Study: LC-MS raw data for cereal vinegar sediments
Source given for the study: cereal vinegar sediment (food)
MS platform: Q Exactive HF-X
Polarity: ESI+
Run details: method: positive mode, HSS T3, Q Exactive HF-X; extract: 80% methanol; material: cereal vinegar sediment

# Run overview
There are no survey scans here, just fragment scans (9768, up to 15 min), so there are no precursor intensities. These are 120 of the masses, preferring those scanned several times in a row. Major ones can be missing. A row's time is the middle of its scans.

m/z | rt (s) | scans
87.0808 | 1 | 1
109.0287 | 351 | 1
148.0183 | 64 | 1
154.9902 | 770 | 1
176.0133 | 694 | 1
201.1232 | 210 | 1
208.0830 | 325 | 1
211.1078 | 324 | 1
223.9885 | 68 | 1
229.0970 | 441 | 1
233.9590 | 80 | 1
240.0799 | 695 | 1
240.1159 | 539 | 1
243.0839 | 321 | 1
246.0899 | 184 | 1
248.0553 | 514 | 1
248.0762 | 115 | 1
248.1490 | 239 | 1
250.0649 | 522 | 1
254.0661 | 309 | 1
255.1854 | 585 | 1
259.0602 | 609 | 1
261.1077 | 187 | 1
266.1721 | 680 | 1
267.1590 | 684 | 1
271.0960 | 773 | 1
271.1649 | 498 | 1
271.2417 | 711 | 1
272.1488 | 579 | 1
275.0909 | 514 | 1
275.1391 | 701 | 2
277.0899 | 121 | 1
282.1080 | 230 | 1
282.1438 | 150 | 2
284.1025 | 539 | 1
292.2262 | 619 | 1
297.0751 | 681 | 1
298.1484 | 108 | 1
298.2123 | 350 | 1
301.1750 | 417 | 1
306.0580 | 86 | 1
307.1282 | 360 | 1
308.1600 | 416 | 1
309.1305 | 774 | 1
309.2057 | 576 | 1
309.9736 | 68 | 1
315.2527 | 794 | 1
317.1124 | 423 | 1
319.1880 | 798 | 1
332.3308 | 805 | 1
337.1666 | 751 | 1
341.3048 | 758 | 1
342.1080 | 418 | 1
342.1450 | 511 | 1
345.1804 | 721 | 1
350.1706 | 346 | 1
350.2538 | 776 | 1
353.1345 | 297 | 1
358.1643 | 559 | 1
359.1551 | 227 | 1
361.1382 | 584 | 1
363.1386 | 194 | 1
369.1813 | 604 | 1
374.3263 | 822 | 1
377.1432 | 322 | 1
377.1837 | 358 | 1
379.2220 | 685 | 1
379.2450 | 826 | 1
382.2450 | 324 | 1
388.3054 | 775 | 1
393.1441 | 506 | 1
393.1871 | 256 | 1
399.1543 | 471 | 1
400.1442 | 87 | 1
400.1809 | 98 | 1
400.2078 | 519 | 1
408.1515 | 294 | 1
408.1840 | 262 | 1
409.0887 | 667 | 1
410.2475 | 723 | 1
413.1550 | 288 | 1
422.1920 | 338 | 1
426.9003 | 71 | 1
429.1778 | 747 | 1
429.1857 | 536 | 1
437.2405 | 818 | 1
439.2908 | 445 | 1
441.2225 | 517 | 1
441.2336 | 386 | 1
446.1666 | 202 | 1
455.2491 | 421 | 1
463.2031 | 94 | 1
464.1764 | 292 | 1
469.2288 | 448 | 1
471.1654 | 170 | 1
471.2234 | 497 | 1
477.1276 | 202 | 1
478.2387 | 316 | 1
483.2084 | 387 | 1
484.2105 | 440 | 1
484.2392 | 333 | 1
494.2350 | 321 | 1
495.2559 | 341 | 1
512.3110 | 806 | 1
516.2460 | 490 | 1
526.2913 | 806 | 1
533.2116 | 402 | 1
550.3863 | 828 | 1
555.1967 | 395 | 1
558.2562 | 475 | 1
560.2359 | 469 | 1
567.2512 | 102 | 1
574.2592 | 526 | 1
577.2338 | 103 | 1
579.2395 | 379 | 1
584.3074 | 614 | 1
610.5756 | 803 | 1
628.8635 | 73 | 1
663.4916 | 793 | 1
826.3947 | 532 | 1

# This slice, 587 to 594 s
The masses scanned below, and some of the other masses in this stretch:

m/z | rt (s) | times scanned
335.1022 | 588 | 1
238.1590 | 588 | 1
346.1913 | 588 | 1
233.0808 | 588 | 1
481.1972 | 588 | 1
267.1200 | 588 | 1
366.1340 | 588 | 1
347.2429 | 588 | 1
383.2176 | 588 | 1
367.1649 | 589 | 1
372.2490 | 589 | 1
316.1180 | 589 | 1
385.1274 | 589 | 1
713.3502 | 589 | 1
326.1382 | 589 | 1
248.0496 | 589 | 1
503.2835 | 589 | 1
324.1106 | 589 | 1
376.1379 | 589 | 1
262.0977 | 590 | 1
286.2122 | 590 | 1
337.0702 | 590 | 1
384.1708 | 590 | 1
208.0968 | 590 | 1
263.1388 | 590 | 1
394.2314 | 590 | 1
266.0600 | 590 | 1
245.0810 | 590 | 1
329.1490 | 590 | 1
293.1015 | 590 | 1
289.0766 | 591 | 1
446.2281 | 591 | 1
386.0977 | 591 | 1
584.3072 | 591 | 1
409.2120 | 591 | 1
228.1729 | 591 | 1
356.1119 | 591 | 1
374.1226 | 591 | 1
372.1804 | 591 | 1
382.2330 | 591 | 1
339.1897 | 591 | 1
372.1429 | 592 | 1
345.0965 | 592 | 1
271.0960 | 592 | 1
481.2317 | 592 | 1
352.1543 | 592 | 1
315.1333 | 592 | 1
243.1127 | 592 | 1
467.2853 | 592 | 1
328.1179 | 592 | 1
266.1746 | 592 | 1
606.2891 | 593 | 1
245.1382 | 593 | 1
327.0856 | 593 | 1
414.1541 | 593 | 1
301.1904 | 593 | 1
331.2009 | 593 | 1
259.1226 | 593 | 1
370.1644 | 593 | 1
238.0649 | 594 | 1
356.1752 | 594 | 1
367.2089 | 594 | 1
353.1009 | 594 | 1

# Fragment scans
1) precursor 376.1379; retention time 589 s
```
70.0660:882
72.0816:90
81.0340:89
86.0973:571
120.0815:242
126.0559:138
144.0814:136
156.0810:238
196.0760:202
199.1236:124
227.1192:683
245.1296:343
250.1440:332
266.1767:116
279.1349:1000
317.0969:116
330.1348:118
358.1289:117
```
Mass differences fit H2O to 358.1289, CH2O2 to 330.1348, C6H12O6 to 196.0760. Low-mass fragments fit 156.0810 C11H10N+, 144.0814 C10H10N+, 126.0559 C6H8NO2+, 120.0815 C8H10N+, 86.0973 C5H12N+. Often a marker: 120.0815 (phenylalanine immonium), 86.0973 (leucine or isoleucine immonium); isomers are possible. No confident formula. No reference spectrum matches.

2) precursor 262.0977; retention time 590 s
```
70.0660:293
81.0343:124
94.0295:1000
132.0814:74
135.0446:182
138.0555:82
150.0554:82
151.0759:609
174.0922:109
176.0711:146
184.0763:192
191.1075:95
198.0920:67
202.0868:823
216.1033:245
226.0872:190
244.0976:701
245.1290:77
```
Low-mass fragments fit 138.0555 C7H8NO2+, 132.0814 C9H10N+, 94.0295 C5H4NO+, 81.0343 C5H5O+. No confident formula. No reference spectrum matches.

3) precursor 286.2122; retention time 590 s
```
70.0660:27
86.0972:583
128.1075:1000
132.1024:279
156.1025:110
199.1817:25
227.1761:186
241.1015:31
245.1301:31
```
The ion is C14H28N3O3+. This ion alone may not settle the call. Estimated probability 0.92.

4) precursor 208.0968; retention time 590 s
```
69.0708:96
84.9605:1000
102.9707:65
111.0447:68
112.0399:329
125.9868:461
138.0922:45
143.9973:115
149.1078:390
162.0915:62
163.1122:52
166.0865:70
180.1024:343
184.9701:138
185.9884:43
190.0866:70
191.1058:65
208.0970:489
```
Mass differences fit CO to 180.1024. The ion is C11H14NO3+. Much of the strong signal is not assigned to this ion.

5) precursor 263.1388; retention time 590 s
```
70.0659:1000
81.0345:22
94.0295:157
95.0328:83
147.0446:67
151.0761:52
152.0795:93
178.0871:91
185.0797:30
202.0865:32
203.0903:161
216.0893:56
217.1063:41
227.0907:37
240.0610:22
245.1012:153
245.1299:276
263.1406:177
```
Fragments: 245.1299 C14H17N2O2+, 94.0295 C5H4NO+, 70.0659 C4H8N+. Likely formula C14H18N2O3 ([M+H]+, ion C14H19N2O3+). Estimated probability 0.99. Likely class: Carboxylic acids and derivatives.
Structure candidates for C14H18N2O3 [M+H]+, most likely first: Prolylyphenylalanine, O=C(O)C(Cc1ccccc1)NC(=O)C1CCCN1 (16%); none of these (84%)

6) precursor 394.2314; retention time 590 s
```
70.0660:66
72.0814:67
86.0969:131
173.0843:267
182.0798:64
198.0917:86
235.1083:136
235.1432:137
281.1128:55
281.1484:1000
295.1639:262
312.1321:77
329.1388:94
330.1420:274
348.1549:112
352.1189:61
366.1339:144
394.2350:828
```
Likely formula C18H33N3O5 ([M+Na]+, ion C18H33N3NaO5+). This ion alone may not settle the call. Estimated probability 0.92.

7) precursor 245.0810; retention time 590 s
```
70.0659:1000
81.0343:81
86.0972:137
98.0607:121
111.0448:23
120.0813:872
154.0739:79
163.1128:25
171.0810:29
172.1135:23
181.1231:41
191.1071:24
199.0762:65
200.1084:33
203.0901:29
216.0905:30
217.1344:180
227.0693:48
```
Low-mass fragments fit 98.0607 C5H8NO+, 86.0972 C5H12N+, 81.0343 C5H5O+, 70.0659 C4H8N+. Often a marker: 70.0659 (proline immonium); isomers are possible. No confident formula. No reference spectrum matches.

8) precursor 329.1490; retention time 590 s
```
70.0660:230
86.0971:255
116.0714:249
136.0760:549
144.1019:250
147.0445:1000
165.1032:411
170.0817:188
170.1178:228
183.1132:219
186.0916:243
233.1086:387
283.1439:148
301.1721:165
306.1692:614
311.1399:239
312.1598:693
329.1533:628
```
Mass differences fit H2O to 311.1399, CH2O2 to 283.1439. Low-mass fragments fit 165.1032 C9H13N2O+, 136.0760 C8H10NO+, 116.0714 C5H10NO2+, 86.0971 C5H12N+, 70.0660 C4H8N+. Often a marker: 136.0760 (tyrosine immonium), 86.0971 (leucine or isoleucine immonium), 70.0660 (proline immonium); isomers are possible. No confident formula. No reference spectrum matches.

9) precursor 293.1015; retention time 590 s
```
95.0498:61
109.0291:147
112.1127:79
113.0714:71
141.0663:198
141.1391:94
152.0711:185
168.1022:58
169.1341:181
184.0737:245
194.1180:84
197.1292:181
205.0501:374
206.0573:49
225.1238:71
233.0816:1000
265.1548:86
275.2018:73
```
Mass differences fit C2H4O2 to 233.0816. Assigned ions: 233.0816 C13H13O4+, 205.0501 C11H9O4+, 109.0291 C6H5O2+, 95.0498 C6H7O+. Likely formula C15H16O6 ([M+H]+, ion C15H17O6+). Estimated probability 0.73.

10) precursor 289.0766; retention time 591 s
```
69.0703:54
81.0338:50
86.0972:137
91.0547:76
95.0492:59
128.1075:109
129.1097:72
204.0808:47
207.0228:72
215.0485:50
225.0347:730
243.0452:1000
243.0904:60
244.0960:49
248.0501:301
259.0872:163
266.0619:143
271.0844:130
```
Low-mass fragments fit 86.0972 C5H12N+, 69.0703 C5H9+. No confident formula. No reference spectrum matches.

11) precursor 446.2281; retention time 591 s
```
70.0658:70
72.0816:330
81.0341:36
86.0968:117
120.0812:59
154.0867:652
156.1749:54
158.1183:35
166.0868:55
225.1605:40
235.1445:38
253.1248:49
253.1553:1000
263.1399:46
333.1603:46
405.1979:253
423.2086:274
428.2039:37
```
Low-mass fragments fit 154.0867 C8H12NO2+, 120.0812 C8H10N+, 86.0968 C5H12N+, 72.0816 C4H10N+, 70.0658 C4H8N+. Candidate ion formulas, none certain: C23H32N3O6+ 0.48. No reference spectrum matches.

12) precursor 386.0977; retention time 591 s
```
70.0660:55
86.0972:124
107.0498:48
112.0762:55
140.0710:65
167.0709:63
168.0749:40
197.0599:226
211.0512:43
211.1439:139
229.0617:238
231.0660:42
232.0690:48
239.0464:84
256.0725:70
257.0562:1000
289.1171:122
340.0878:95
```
Formula only (level 4): C16H17F2N3O4S, [M+H]+.

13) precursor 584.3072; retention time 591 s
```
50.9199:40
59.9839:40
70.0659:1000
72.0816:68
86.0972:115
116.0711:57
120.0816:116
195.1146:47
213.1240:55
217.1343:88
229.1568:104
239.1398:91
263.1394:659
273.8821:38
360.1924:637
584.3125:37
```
Likely formula C30H41N5O7 ([M+H]+, ion C30H42N5O7+). Estimated probability 0.91. Likely class: Polypeptides. This ion alone may not settle the call.

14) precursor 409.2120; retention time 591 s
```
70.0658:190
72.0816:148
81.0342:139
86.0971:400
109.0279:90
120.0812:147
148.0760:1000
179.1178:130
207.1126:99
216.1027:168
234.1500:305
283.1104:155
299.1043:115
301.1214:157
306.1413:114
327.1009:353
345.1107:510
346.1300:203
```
Low-mass fragments fit 120.0812 C8H10N+, 86.0971 C5H12N+, 81.0342 C5H5O+, 72.0816 C4H10N+, 70.0658 C4H8N+. Often a marker: 86.0971 (leucine or isoleucine immonium), 70.0658 (proline immonium); isomers are possible. No confident formula. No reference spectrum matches.

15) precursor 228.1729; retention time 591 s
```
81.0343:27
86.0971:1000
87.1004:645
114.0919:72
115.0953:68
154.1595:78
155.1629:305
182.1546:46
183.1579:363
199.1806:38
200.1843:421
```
Low-mass fragments fit 154.1595 C10H20N+, 114.0919 C6H12NO+, 86.0971 C5H12N+. Often a marker: 86.0971 (leucine or isoleucine immonium); isomers are possible. No confident formula. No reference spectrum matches.

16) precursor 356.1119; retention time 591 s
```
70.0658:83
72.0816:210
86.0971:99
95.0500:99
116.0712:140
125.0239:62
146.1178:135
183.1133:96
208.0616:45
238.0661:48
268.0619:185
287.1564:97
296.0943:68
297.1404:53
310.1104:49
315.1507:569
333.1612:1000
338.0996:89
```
Low-mass fragments fit 146.1178 C7H16NO2+, 116.0712 C5H10NO2+, 95.0500 C6H7O+, 86.0971 C5H12N+, 70.0658 C4H8N+. No confident formula. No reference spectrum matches.

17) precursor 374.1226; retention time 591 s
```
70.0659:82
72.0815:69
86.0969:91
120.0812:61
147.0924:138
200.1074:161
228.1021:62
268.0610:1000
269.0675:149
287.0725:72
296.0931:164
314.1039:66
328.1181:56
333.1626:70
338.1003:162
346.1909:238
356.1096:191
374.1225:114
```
Low-mass fragments fit 147.0924 C9H11N2+, 120.0812 C8H10N+, 86.0969 C5H12N+, 72.0815 C4H10N+, 70.0659 C4H8N+. No confident formula. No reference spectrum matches.

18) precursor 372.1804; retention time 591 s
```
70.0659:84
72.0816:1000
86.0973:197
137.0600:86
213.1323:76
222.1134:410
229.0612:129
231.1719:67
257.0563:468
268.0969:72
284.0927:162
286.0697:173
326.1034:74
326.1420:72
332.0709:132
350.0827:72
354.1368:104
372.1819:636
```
Low-mass fragments fit 86.0973 C5H12N+, 72.0816 C4H10N+, 70.0659 C4H8N+. Often a marker: 86.0973 (leucine or isoleucine immonium); isomers are possible. No confident formula. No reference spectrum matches.

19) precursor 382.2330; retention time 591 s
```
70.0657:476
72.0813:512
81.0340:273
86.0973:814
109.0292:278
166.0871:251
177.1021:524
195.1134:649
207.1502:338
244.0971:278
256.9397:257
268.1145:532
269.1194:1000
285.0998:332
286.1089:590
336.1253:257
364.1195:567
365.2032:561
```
Low-mass fragments fit 109.0292 C6H5O2+, 86.0973 C5H12N+, 81.0340 C5H5O+, 72.0813 C4H10N+, 70.0657 C4H8N+. Often a marker: 86.0973 (leucine or isoleucine immonium), 70.0657 (proline immonium); isomers are possible. No confident formula. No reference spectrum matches.

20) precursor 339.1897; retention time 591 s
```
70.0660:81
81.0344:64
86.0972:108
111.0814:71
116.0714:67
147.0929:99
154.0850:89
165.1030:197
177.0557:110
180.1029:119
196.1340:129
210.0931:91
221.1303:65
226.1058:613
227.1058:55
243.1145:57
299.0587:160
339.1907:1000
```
Ion formula probably C15H28N2NaO5+. This ion alone may not settle the call. Estimated probability 0.56.

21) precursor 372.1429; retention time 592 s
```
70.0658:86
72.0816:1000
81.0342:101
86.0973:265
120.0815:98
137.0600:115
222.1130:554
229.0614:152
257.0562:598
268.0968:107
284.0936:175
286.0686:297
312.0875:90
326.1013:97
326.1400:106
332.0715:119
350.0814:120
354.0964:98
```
Mass differences fit CH2O2 to 326.1400. Low-mass fragments fit 120.0815 C8H10N+, 86.0973 C5H12N+, 81.0342 C5H5O+, 70.0658 C4H8N+. Often a marker: 86.0973 (leucine or isoleucine immonium); isomers are possible. No confident formula. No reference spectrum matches.

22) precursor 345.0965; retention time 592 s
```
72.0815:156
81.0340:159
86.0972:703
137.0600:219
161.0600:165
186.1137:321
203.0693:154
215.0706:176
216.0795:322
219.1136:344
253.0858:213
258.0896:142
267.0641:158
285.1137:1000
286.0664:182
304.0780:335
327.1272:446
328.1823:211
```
Low-mass fragments fit 86.0972 C5H12N+, 81.0340 C5H5O+, 72.0815 C4H10N+. Often a marker: 86.0972 (leucine or isoleucine immonium); isomers are possible. No confident formula. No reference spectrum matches.

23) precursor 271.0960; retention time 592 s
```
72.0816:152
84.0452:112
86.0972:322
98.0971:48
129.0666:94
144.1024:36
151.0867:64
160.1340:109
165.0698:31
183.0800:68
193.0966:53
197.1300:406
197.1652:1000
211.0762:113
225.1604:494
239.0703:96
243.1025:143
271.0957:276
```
Mass differences fit CO to 243.1025, C2H4O2 to 211.0762. Low-mass fragments fit 129.0666 C5H9N2O2+, 86.0972 C5H12N+, 84.0452 C4H6NO+, 72.0816 C4H10N+. Often a marker: 86.0972 (leucine or isoleucine immonium); isomers are possible. No confident formula. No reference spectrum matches.

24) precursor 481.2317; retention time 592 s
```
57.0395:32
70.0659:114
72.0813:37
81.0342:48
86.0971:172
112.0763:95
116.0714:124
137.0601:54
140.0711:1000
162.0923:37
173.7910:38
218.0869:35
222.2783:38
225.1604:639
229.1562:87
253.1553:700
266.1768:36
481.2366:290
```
Low-mass fragments fit 140.0711 C7H10NO2+, 116.0714 C5H10NO2+, 112.0763 C6H10NO+, 86.0971 C5H12N+, 70.0659 C4H8N+. Often a marker: 86.0971 (leucine or isoleucine immonium); isomers are possible. No confident formula. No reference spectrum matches.

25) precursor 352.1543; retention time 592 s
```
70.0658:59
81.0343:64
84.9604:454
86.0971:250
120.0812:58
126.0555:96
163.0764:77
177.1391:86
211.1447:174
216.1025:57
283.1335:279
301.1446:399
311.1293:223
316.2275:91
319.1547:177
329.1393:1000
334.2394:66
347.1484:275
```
Low-mass fragments fit 126.0555 C6H8NO2+, 120.0812 C8H10N+, 86.0971 C5H12N+, 81.0343 C5H5O+, 70.0658 C4H8N+. Often a marker: 86.0971 (leucine or isoleucine immonium); isomers are possible. No confident formula. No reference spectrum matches.

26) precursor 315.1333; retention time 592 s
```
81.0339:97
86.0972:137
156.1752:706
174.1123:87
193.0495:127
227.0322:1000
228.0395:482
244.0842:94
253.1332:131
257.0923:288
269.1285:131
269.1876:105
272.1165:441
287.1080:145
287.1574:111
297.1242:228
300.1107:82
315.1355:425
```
Mass differences fit H2O to 297.1242, CH2O2 to 269.1285. Ion formula probably C17H19N2O4+. May be an in-source fragment.

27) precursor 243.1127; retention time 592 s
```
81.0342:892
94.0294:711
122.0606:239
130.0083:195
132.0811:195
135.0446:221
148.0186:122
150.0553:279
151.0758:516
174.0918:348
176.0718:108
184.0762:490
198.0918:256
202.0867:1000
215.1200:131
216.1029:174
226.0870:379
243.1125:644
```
Assigned ions: 202.0867 C12H12NO2+, 151.0758 C9H11O2+, 94.0294 C5H4NO+, 81.0342 C5H5O+. Precursor ion composition C14H15N2O2+; no structure assigned.

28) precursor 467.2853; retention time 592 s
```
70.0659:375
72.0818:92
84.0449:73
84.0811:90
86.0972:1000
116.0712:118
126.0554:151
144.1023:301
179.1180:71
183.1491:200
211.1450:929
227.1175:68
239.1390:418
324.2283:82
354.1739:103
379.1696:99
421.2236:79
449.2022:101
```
Ion formula probably C23H39N4O6+. Estimated probability 0.63.

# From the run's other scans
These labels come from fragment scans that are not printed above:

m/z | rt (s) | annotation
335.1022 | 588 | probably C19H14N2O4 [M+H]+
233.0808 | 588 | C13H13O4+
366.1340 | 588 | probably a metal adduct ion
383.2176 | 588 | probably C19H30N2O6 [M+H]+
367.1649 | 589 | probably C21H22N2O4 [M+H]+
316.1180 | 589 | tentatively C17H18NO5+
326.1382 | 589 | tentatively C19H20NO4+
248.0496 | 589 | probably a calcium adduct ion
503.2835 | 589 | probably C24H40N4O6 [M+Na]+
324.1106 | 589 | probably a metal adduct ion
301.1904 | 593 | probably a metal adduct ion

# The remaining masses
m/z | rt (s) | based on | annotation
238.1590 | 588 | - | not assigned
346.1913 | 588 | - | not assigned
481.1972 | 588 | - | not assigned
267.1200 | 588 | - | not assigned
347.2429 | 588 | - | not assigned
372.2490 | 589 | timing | probably [M+H]+ of the molecule that gives 394.2314 (C18H33N3O5)
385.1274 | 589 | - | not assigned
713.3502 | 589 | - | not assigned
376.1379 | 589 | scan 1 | not assigned
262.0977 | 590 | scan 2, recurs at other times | not assigned (perhaps background, or a peak's tail)
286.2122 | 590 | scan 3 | probably C14H28N3O3+
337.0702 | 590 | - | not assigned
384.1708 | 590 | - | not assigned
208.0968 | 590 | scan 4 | probably C11H14NO3+ (the spectrum may be mixed)
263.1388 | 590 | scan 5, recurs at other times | probably C14H18N2O3 [M+H]+ (perhaps background, or a peak's tail)
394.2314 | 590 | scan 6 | probably C18H33N3O5 [M+Na]+
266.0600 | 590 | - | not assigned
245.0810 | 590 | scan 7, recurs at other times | not assigned (perhaps background, or a peak's tail)
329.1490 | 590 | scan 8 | not assigned
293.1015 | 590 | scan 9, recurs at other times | probably C15H16O6 [M+H]+ (perhaps background, or a peak's tail)
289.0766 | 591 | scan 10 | not assigned
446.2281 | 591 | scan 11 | not assigned
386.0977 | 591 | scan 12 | probably C16H17F2N3O4S [M+H]+
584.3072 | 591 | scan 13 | probably C30H41N5O7 [M+H]+
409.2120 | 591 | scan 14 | not assigned
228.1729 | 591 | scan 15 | not assigned
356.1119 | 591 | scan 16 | not assigned
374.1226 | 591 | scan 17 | not assigned
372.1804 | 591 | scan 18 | not assigned
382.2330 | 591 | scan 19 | not assigned
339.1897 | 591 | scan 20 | tentatively C15H28N2NaO5+
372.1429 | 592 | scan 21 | not assigned
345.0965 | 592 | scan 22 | not assigned
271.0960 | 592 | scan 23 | not assigned
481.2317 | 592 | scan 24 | not assigned
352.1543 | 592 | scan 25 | not assigned
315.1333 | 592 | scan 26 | tentatively C17H19N2O4+
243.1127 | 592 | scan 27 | C14H15N2O2+
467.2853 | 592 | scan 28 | tentatively C23H39N4O6+
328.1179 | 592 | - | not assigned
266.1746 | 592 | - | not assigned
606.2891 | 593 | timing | probably [M+Na]+ of the molecule that gives 584.3072 (C30H41N5O7)
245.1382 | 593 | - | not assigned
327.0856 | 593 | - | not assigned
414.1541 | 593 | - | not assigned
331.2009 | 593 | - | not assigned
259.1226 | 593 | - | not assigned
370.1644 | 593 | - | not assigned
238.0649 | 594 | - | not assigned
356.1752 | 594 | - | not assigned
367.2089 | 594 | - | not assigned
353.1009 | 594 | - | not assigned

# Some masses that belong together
- At 590 s, 2 masses probably come from one molecule, C18H33N3O5: 394.2314 [M+Na]+ and 372.2490 [M+H]+.
- At 591 s, 2 masses probably come from one molecule, C30H41N5O7: 584.3072 [M+H]+ and 606.2891 [M+Na]+.